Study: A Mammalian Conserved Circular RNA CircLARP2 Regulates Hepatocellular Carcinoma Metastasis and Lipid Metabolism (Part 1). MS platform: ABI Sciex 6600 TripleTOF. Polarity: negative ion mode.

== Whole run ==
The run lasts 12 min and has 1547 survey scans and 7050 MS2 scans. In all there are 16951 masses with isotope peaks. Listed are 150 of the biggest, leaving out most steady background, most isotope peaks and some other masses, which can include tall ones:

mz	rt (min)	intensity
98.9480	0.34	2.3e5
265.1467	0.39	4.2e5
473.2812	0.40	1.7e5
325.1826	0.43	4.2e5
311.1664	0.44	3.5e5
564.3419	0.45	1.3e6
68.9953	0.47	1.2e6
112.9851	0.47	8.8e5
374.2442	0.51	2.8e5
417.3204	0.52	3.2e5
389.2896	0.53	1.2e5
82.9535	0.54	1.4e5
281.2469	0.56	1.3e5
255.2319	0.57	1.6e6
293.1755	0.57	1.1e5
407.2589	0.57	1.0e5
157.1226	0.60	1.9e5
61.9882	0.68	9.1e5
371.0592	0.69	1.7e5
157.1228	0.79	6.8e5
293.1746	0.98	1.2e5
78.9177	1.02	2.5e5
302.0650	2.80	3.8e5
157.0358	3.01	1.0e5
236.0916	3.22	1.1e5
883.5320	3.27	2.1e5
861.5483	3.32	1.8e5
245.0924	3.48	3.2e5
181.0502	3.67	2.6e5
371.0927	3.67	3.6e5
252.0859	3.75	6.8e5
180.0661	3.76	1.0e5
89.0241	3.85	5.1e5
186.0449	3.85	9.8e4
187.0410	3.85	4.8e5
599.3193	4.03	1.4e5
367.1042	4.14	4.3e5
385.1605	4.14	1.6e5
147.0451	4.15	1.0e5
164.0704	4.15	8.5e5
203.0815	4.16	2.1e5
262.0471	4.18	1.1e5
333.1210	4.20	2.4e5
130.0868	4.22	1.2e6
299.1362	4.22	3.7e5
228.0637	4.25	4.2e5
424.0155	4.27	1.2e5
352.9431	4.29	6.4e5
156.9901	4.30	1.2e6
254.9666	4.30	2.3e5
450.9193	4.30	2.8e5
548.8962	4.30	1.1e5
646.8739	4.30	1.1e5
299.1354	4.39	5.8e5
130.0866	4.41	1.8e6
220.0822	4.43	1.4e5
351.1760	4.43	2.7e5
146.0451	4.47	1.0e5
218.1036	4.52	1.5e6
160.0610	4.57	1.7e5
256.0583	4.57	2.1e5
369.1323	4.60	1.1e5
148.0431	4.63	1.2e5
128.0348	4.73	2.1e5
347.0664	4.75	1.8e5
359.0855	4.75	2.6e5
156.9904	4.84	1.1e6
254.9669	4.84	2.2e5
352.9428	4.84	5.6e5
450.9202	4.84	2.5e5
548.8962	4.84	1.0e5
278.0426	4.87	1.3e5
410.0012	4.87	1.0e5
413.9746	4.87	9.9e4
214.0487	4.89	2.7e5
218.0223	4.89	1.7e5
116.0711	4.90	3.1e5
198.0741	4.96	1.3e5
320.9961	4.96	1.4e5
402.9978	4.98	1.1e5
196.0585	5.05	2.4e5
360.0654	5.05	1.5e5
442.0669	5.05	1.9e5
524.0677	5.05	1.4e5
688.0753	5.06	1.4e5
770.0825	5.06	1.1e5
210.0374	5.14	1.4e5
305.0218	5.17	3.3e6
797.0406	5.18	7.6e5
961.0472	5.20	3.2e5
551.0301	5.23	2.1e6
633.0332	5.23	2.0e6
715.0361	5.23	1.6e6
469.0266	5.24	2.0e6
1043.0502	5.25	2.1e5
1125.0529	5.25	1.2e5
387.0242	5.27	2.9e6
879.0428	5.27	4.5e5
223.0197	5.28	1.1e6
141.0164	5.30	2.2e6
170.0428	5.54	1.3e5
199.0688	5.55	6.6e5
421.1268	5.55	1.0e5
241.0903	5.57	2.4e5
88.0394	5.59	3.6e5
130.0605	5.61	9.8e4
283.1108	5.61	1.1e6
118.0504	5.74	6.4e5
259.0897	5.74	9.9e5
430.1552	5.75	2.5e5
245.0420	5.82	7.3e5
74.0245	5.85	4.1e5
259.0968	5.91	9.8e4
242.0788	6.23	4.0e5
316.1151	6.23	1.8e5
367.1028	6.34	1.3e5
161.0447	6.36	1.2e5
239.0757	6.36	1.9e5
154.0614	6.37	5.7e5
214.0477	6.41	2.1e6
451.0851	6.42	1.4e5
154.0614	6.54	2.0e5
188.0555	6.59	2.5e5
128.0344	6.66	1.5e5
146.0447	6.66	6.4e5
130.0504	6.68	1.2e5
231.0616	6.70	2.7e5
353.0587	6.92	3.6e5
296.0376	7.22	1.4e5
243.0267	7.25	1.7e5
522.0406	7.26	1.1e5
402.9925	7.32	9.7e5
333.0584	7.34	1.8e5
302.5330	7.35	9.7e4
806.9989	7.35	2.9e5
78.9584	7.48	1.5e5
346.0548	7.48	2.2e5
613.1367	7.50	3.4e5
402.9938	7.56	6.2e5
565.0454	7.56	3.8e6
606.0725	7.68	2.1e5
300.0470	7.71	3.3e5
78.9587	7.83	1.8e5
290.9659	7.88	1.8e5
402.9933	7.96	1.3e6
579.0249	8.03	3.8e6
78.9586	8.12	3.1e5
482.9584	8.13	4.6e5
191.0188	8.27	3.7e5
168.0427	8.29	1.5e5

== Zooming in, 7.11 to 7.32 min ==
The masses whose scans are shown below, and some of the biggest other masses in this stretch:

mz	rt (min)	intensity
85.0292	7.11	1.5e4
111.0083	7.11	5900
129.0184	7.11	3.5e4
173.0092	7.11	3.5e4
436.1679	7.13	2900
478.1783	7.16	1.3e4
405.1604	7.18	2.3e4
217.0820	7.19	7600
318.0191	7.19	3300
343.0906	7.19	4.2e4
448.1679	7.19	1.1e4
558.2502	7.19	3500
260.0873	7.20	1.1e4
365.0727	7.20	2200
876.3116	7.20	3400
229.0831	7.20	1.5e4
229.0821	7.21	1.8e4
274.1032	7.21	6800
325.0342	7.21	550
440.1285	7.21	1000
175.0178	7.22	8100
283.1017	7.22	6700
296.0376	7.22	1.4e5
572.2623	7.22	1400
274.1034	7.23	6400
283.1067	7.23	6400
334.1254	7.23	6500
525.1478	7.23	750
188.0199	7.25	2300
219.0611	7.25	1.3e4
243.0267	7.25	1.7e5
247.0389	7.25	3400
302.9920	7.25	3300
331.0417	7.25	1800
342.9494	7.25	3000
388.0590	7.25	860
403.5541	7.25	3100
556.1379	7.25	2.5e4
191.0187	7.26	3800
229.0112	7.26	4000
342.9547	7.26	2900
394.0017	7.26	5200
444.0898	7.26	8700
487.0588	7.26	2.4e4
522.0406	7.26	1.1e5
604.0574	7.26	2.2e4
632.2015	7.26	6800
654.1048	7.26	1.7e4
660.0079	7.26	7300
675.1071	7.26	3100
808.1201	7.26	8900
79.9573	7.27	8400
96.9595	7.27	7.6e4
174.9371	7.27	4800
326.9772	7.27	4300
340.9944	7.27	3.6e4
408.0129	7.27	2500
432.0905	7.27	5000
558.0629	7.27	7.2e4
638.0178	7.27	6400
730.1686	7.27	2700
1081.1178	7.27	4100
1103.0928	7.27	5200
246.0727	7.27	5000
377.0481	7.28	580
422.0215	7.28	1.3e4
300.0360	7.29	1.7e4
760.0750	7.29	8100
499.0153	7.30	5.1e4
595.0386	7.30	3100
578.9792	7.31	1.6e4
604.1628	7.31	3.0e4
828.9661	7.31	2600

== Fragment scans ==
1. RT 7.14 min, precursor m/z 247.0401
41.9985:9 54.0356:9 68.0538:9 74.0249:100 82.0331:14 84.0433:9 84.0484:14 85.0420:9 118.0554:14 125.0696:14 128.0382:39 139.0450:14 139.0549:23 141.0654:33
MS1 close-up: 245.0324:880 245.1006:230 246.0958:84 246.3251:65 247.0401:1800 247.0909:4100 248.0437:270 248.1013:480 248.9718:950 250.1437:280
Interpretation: Ion formula probably C8H11N2O5S-. Estimated probability 0.65. The spectrum may be mixed.
Annotated peaks:
- 141.0654 = C6H9N2O2-
- 85.0420 = C3H5N2O-
- 74.0249 = C2H4NO2-
- 54.0356 = C3H4N-
- 41.9985 = CNO-

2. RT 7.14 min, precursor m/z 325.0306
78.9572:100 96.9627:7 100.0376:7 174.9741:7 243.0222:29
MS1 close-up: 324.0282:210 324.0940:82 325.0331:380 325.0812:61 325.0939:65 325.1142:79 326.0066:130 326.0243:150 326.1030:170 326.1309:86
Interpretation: Likely inorganic or metal-containing ion. Estimated probability 0.80. The spectrum may be mixed.

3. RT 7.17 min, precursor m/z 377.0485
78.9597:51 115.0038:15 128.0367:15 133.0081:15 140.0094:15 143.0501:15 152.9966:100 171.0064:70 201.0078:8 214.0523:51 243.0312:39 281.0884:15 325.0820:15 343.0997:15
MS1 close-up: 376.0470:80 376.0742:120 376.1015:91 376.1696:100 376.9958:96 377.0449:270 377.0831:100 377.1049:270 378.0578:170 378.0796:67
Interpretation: Composition C10H18O13P-; not identified further. Another ion of the same compound would help confirm this. Estimated probability 0.92.
Annotated peaks:
- 281.0884 = C10H17O9- (loss of HO4P)
- 171.0064 = C3H8O6P-
- 152.9966 = C3H6O5P-
- 143.0501 = C10H7O-
- 115.0038 = C4H3O4-
- 78.9597 = O3P-

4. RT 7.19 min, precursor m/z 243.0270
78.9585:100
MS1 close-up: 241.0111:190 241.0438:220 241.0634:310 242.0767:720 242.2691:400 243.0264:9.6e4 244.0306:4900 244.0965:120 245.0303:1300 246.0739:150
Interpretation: Likely formula C6H13O8P ([M-H]-, ion C6H12O8P-). Estimated probability 0.93.
Annotated peaks:
- 78.9585 = O3P-

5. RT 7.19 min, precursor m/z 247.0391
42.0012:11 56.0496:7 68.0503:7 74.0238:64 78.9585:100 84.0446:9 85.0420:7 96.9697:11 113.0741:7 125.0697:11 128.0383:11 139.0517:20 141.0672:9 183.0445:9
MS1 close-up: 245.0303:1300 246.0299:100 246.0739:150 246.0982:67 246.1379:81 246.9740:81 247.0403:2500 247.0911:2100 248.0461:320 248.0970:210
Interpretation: Composition C8H11N2O5S-; not identified further. This scan alone may not settle the call. Some main peaks are unassigned, so the spectrum may be mixed. The spectrum may be mixed.

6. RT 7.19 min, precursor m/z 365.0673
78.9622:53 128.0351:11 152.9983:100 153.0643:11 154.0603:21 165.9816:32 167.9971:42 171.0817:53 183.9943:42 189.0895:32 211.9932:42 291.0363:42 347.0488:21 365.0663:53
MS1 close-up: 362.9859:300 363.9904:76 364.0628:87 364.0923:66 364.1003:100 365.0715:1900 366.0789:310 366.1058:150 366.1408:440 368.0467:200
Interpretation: Small ions: 128.0351 C5H6NO3-. No formula scored well. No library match.

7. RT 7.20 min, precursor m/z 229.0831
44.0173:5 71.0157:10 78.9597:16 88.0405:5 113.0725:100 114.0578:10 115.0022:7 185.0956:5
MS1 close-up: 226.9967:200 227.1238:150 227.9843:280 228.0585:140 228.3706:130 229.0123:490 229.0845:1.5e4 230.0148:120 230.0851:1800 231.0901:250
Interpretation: [M-H]- of C9H14N2O5; probably H-Pro-Asp-OH, O=C(O)CC(NC(=O)C1CCCN1)C(=O)O or a near isomer. Estimated probability 0.75.
Annotated peaks:
- 115.0022 = C4H3O4-
- 113.0725 = C5H9N2O-
- 88.0405 = C3H6NO2-

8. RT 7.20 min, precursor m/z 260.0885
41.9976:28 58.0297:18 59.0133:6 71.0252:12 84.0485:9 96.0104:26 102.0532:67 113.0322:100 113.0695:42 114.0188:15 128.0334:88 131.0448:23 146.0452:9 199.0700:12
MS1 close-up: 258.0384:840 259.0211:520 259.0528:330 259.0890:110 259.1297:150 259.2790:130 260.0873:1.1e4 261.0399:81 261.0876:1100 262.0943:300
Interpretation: Composition C9H14N3O6-; not identified further.

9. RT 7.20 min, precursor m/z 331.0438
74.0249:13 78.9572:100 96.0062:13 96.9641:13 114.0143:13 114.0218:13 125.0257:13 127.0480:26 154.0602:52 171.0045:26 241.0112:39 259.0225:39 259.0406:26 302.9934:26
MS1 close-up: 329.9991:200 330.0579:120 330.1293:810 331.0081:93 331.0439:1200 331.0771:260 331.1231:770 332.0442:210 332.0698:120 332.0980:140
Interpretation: Composition C9H16O11P-; not identified further. This scan alone may not settle the call. Some main peaks are unassigned, so the spectrum may be mixed.

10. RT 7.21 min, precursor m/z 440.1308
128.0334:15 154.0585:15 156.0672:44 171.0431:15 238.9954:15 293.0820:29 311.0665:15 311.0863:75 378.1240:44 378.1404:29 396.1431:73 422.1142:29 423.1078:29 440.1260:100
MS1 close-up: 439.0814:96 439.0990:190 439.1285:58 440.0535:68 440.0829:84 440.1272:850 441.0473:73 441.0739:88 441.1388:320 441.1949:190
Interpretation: Precursor loses CO2 to 396.1431, C5H7NO3 to 311.0863. No formula scored well. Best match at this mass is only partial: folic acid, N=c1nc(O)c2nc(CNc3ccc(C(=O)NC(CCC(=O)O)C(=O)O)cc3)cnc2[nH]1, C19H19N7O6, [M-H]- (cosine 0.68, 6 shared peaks).

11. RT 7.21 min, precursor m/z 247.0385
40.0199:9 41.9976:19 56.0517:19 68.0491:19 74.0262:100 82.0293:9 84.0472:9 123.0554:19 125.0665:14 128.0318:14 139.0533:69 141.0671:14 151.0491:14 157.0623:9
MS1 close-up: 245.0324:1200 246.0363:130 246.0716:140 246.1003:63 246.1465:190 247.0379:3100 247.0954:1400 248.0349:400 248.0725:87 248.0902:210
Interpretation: Ion formula probably C8H11N2O5S-. Estimated probability 0.65.
Annotated peaks:
- 157.0623 = C6H9N2O3- (loss of C2H2O2S)
- 141.0671 = C6H9N2O2-
- 123.0554 = C6H7N2O-
- 82.0293 = C4H4NO-
- 74.0262 = C2H4NO2-
- 68.0491 = C4H6N-
- 56.0517 = C3H6N-
- 41.9976 = CNO-
- 40.0199 = C2H2N-

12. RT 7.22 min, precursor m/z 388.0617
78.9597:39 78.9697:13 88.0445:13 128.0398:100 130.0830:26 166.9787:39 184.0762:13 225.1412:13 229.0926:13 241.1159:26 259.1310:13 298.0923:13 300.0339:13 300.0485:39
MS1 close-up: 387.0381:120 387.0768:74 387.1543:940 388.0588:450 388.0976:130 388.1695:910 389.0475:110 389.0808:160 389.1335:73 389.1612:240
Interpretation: Candidate ion formulas, none certain: C16H20Cl2N3O2S-, score 0.14. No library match. The spectrum may be mixed.

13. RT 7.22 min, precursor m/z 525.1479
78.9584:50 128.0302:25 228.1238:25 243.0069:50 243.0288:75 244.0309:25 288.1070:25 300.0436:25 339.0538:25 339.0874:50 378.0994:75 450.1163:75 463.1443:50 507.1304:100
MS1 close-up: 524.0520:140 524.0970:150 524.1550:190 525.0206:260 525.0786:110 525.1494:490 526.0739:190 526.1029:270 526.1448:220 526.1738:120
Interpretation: Precursor loses C2H5NO2 to 450.1163. No formula scored well. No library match. The spectrum may be mixed.

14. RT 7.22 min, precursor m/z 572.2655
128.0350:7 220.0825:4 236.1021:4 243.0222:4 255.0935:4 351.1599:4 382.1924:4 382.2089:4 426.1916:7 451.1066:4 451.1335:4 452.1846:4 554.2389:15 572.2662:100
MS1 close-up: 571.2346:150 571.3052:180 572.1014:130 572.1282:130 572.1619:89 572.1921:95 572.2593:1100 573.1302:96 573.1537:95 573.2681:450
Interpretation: Candidate ion formulas, none certain: C31H42NO7S-, score 0.08. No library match.

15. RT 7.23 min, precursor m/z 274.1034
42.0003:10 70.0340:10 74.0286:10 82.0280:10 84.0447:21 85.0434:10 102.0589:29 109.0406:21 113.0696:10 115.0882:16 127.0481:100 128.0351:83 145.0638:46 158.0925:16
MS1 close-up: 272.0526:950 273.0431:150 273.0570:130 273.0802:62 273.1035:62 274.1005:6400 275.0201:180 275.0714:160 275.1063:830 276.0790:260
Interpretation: Composition C10H16N3O6-; not identified further. Estimated probability 0.98. Class: Carboxylic acids and derivatives.
Annotated peaks:
- 158.0925 = C6H12N3O2-
- 128.0351 = C5H6NO3-
- 115.0882 = C5H11N2O-
- 109.0406 = C5H5N2O-
- 84.0447 = C4H6NO-

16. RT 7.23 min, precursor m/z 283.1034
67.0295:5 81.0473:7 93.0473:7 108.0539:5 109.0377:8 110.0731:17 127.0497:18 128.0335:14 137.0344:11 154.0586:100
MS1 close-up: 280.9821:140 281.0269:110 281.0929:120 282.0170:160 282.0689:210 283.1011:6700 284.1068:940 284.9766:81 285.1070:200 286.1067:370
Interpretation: Likely formula C11H16N4O5 ([M-H]-, ion C11H15N4O5-). Estimated probability 0.99. Class: Carboxylic acids and derivatives.
Ranked candidates for C11H16N4O5 [M-H]-:
- gamma-Glu-His, NC(CCC(=O)NC(Cc1cnc[nH]1)C(=O)O)C(=O)O 0.50
- none of these 0.50
Annotated peaks:
- 137.0344 = C6H5N2O2-
- 110.0731 = C5H8N3-
- 67.0295 = C3H3N2-

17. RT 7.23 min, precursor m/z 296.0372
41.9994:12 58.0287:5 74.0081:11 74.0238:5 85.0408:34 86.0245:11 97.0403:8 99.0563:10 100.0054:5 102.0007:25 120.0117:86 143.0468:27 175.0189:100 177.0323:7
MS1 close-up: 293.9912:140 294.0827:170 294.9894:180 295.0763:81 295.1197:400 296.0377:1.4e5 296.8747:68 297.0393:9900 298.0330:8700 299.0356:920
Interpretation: Level 3: C8H15N3O5S2 | [M-H]- | Cystinylglycine or isomer | O=C(O)CNC(=O)C(N)CSSCC(N)C(=O)O. Compound class: Organic acids and derivatives / Carboxylic acids and derivatives.
Annotated peaks:
- 177.0323 = C5H9N2O3S-
- 175.0189 = C5H7N2O3S-
- 143.0468 = C5H7N2O3-
- 120.0117 = C3H6NO2S-
- 102.0007 = C3H4NOS-
- 100.0054 = C3H2NO3-
- 97.0403 = C4H5N2O-
- 86.0245 = C3H4NO2-
- 85.0408 = C3H5N2O-
- 74.0081 = C2H4NS-

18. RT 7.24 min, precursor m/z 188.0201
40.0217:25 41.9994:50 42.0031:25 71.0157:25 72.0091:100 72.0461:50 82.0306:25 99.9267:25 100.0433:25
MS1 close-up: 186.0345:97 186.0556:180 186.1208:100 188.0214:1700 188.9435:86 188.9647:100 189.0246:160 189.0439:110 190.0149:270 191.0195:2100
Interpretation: Likely formula C6H7NO6 ([M-H]-, ion C6H6NO6-). Estimated probability 0.79.
Annotated peaks:
- 82.0306 = C4H4NO-
- 72.0461 = C3H6NO-
- 72.0091 = C2H2NO2-
- 41.9994 = CNO-

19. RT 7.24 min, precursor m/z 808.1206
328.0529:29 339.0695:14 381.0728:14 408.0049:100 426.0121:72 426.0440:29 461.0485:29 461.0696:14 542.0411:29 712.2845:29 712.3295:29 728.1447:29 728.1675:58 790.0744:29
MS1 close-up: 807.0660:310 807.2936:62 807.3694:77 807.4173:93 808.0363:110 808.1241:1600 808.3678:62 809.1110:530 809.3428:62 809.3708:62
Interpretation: Tentatively Acetyl-CoA, CC(=O)SCCNC(=O)CCNC(=O)C(O)C(C)(C)COP(=O)(O)OP(=O)(O)OCC1OC(n2cnc3c(N)ncnc32)C(O)C1OP(=O)(O)O (C23H38N7O17P3S, [M-H]-). Estimated probability 0.58.
Ranked candidates for C23H38N7O17P3S [M-H]-:
- Acetyl-CoA, CC(=O)SCCNC(=O)CCNC(=O)C(O)C(C)(C)COP(=O)(O)OP(=O)(O)OCC1OC(n2cnc3c(N)ncnc32)C(O)C1OP(=O)(O)O 0.58
- CC(C)(COP(=O)(O)OP(=O)(O)OCC1OC(n2cnc3c(N)ncnc32)C(O)C1OP(=O)(O)O)C(O)C(=O)NCCC(=O)NCCSCC=O 0.06
- none of these 0.36

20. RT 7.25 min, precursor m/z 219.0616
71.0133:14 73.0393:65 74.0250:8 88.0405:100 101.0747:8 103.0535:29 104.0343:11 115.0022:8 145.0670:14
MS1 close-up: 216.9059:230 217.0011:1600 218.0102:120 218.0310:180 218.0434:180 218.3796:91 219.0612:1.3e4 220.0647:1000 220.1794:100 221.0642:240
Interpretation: [M-H]- of C7H12N2O6; probably H-ser-asp-oh, NC(CO)C(=O)NC(CC(=O)O)C(=O)O or a near isomer. Estimated probability 0.75.
Annotated peaks:
- 115.0022 = C4H3O4-
- 104.0343 = C3H6NO3-
- 88.0405 = C3H6NO2-
- 74.0250 = C2H4NO2-
- 73.0393 = C2H5N2O-
- 71.0133 = C3H3O2-

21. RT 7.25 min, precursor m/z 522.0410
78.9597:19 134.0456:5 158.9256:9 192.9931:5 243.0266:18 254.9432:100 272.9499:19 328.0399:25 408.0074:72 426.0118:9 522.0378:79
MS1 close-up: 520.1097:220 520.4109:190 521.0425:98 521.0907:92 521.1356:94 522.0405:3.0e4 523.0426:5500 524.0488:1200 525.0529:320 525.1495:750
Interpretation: Likely formula C15H19N5O12P2 ([M-H]-, ion C15H18N5O12P2-).

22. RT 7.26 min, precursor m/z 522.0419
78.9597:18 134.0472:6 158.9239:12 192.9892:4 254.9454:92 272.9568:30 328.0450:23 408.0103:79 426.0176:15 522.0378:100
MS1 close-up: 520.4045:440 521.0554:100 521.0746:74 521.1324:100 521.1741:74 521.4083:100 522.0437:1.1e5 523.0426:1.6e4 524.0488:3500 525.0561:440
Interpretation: Likely formula C15H19N5O12P2 ([M-H]-, ion C15H18N5O12P2-). Estimated probability 0.99.
Ranked candidates for C15H19N5O12P2 [M-H]-:
- Nc1ncnc2c1ncn2C1OC(COP(=O)(O)OP(=O)(O)OCC2C=CC(=O)O2)C(O)C1O (in silico) 0.16
- none of these 0.84
Annotated peaks:
- 522.0378 = C15H18N5O12P2- (precursor)
- 78.9597 = O3P-

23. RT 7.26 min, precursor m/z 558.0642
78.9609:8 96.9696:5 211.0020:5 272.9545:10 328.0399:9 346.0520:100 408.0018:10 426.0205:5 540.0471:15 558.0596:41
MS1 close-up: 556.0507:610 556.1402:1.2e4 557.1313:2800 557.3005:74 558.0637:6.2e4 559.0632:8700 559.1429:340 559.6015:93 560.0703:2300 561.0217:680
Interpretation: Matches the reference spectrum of Adenosine 5'-diphosphoribose. Formula C15H23N5O14P2, ion [M-H]-, structure Nc1ncnc2c1ncn2C1OC(COP(=O)(O)OP(=O)(O)OCC(O)C(O)C(O)C=O)C(O)C1O. Class: Nucleosides, nucleotides, and analogues > Purine nucleotides.
Annotated peaks:
- 558.0596 = C15H22N5O14P2- (precursor)
- 96.9696 = H2O4P- dihydrogen phosphate

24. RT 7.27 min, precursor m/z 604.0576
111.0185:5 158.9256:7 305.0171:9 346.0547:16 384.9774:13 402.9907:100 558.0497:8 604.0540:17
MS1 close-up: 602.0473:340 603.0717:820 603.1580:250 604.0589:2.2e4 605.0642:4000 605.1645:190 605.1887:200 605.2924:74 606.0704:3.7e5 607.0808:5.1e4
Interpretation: Composition C17H24N3O17P2-; not identified further. Estimated probability 0.99. Class: Pyrimidine nucleotides.
Annotated peaks:
- 604.0540 = C17H24N3O17P2- (precursor)
- 558.0497 = C16H22N3O15P2- (loss of CH2O2)
- 111.0185 = C4H3N2O2-

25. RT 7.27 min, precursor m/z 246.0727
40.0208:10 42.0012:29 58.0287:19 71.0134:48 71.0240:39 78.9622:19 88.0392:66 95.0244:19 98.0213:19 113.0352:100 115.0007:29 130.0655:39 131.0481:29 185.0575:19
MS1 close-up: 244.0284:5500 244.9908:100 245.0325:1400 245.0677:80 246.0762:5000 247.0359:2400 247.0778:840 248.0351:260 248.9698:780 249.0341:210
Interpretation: Small ions: 88.0392 C3H6NO2-, 71.0240 C2H3N2O-, 71.0134 C3H3O2-, 58.0287 C2H4NO-. Candidate ion formulas, none certain: C8H12N3O6-, score 0.29. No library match.

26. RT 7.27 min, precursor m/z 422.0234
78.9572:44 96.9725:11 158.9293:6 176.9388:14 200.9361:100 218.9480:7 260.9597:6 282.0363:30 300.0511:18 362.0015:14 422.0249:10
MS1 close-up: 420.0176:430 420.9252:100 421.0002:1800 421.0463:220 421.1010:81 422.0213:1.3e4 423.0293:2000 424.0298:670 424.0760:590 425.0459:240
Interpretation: Composition C10H18NO13P2-; not identified further. Estimated probability 0.95. Class: Organooxygen compounds.
Annotated peaks:
- 422.0249 = C10H18NO13P2- (precursor)
- 362.0015 = C8H14NO11P2- (loss of C2H4O2)
- 300.0511 = C8H15NO9P-
- 218.9480 = C2H5O8P2-
- 200.9361 = C2H3O7P2-

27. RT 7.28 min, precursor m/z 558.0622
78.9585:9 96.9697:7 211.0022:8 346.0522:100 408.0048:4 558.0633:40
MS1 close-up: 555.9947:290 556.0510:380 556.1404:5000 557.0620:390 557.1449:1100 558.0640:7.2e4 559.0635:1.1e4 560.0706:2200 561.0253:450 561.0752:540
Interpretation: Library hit: Adenosine 5'-diphosphoribose; C15H23N5O14P2; [M-H]-; Nc1ncnc2c1ncn2C1OC(COP(=O)(O)OP(=O)(O)OCC(O)C(O)C(O)C=O)C(O)C1O. Compound class: Nucleosides, nucleotides, and analogues / Purine nucleotides.
Annotated peaks:
- 558.0633 = C15H22N5O14P2- (precursor)
- 96.9697 = H2O4P- dihydrogen phosphate
- 78.9585 = O3P- metaphosphate

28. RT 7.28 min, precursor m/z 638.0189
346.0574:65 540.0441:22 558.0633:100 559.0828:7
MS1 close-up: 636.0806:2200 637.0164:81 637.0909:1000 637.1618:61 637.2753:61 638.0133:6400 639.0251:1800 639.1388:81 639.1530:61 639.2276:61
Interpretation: Ion formula probably C15H22N5O17P2S-. This scan alone may not settle the call.

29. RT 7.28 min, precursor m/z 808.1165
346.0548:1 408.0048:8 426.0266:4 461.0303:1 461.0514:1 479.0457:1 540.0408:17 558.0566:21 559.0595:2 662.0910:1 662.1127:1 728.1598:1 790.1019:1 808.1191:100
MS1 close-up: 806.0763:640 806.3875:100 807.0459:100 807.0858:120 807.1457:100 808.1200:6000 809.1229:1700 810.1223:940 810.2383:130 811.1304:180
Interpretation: [M-H]- of C23H38N7O17P3S; probably Acetyl-CoA, CC(=O)SCCNC(=O)CCNC(=O)C(O)C(C)(C)COP(=O)(O)OP(=O)(O)OCC1OC(n2cnc3c(N)ncnc32)C(O)C1OP(=O)(O)O or a near isomer. Estimated probability 0.89.
Ranked candidates for C23H38N7O17P3S [M-H]-:
- Acetyl-CoA, CC(=O)SCCNC(=O)CCNC(=O)C(O)C(C)(C)COP(=O)(O)OP(=O)(O)OCC1OC(n2cnc3c(N)ncnc32)C(O)C1OP(=O)(O)O 0.37
- CC(C)(COP(=O)(O)OP(=O)(O)OCC1OC(n2cnc3c(N)ncnc32)C(O)C1OP(=O)(O)O)C(O)C(=O)NCCC(=O)NCCSCC=O 0.16
- CC(=O)SCCNC(=O)CCNC(=O)C(O)C(C)(C)COP(=O)(O)OP(=O)(O)OCC1OC(n2cnc3c(N)ncnc32)C(OP(=O)(O)O)C1O 0.05
- none of these 0.42
Annotated peaks:
- 808.1191 = C23H37N7O17P3S- (precursor)
- 790.1019 = C23H35N7O16P3S- (loss of H2O)

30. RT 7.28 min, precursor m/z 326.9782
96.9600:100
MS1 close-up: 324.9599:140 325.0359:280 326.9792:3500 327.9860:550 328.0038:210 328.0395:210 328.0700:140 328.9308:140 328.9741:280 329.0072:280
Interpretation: Likely inorganic or metal-containing ion. This scan alone may not settle the call. Estimated probability 0.78.

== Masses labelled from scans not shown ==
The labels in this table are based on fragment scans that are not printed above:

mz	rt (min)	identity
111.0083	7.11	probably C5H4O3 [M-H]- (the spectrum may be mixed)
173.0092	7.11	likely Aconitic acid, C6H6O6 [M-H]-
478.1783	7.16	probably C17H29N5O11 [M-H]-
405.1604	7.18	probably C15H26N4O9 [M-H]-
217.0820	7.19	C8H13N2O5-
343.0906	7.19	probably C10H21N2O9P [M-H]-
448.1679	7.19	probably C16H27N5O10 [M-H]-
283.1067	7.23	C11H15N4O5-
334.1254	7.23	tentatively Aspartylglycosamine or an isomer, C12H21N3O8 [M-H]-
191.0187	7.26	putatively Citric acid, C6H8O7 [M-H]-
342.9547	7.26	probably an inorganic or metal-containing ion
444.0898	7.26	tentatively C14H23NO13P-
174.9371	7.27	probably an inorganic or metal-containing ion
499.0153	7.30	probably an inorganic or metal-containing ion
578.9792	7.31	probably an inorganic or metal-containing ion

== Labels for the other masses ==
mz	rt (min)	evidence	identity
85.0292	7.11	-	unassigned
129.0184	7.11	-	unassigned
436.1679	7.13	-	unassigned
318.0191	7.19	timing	probably [M+Na-2H]- of the molecule that gives 296.0376 (tentatively Cystinylglycine or an isomer)
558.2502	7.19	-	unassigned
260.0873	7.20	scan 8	probably C9H14N3O6-
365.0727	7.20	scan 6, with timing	probably [M+Na-2H]- of the molecule that gives 343.0906 (C10H21N2O9P)
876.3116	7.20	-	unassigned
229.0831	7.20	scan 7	likely H-Pro-Asp-OH or an isomer, C9H14N2O5 [M-H]-
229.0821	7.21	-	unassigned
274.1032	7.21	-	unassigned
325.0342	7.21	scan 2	probably an inorganic or metal-containing ion
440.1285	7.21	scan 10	unassigned
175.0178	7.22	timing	probably an in-source fragment of the molecule that gives 296.0376 (tentatively Cystinylglycine or an isomer)
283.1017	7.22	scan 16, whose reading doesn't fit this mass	unassigned
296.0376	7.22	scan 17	tentatively Cystinylglycine or an isomer, C8H15N3O5S2 [M-H]-
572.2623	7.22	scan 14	unassigned
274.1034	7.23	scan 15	C10H16N3O6-
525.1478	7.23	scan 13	unassigned
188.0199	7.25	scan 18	probably C6H7NO6 [M-H]-
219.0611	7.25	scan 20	likely H-ser-asp-oh or an isomer, C7H12N2O6 [M-H]-
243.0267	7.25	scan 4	probably C6H13O8P [M-H]-
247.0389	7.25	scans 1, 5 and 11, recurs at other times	tentatively C8H11N2O5S- (the spectrum may be mixed) (perhaps background, or a peak's tail)
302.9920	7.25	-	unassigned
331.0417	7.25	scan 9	probably C9H16O11P- (the spectrum may be mixed)
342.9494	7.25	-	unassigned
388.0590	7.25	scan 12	unassigned
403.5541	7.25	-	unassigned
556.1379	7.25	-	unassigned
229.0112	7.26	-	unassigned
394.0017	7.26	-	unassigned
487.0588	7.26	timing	probably [2M-H]- of the molecule that gives 243.0267 (C6H13O8P)
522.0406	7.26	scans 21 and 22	probably C15H19N5O12P2 [M-H]-
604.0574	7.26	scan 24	C17H24N3O17P2-
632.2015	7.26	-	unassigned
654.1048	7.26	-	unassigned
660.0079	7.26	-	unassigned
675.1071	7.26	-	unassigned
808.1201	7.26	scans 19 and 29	likely Acetyl-CoA or an isomer, C23H38N7O17P3S [M-H]-
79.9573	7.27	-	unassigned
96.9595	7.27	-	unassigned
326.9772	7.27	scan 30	probably an inorganic or metal-containing ion
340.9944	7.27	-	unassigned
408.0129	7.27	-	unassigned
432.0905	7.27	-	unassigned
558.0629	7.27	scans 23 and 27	putatively Adenosine 5'-diphosphoribose, C15H23N5O14P2 [M-H]-
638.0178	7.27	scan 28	tentatively C15H22N5O17P2S-
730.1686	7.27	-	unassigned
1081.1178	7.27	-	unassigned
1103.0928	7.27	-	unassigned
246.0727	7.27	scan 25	unassigned
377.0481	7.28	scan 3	probably C10H18O13P-
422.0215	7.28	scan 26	C10H18NO13P2-
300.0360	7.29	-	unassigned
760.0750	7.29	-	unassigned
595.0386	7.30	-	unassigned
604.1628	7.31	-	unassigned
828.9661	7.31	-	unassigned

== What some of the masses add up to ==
- At 7.19 min, 2 masses probably come from one molecule, C10H21N2O9P: 343.0906 [M-H]- and 365.0727 [M+Na-2H]-.
- At 7.22 min, 3 masses probably come from one molecule, tentatively Cystinylglycine or an isomer (C8H15N3O5S2): 296.0376 [M-H]-, 318.0191 [M+Na-2H]- and 175.0178 fragment.
- At 7.25 min, 2 masses probably come from one molecule, C6H13O8P: 243.0267 [M-H]- and 487.0588 [2M-H]-.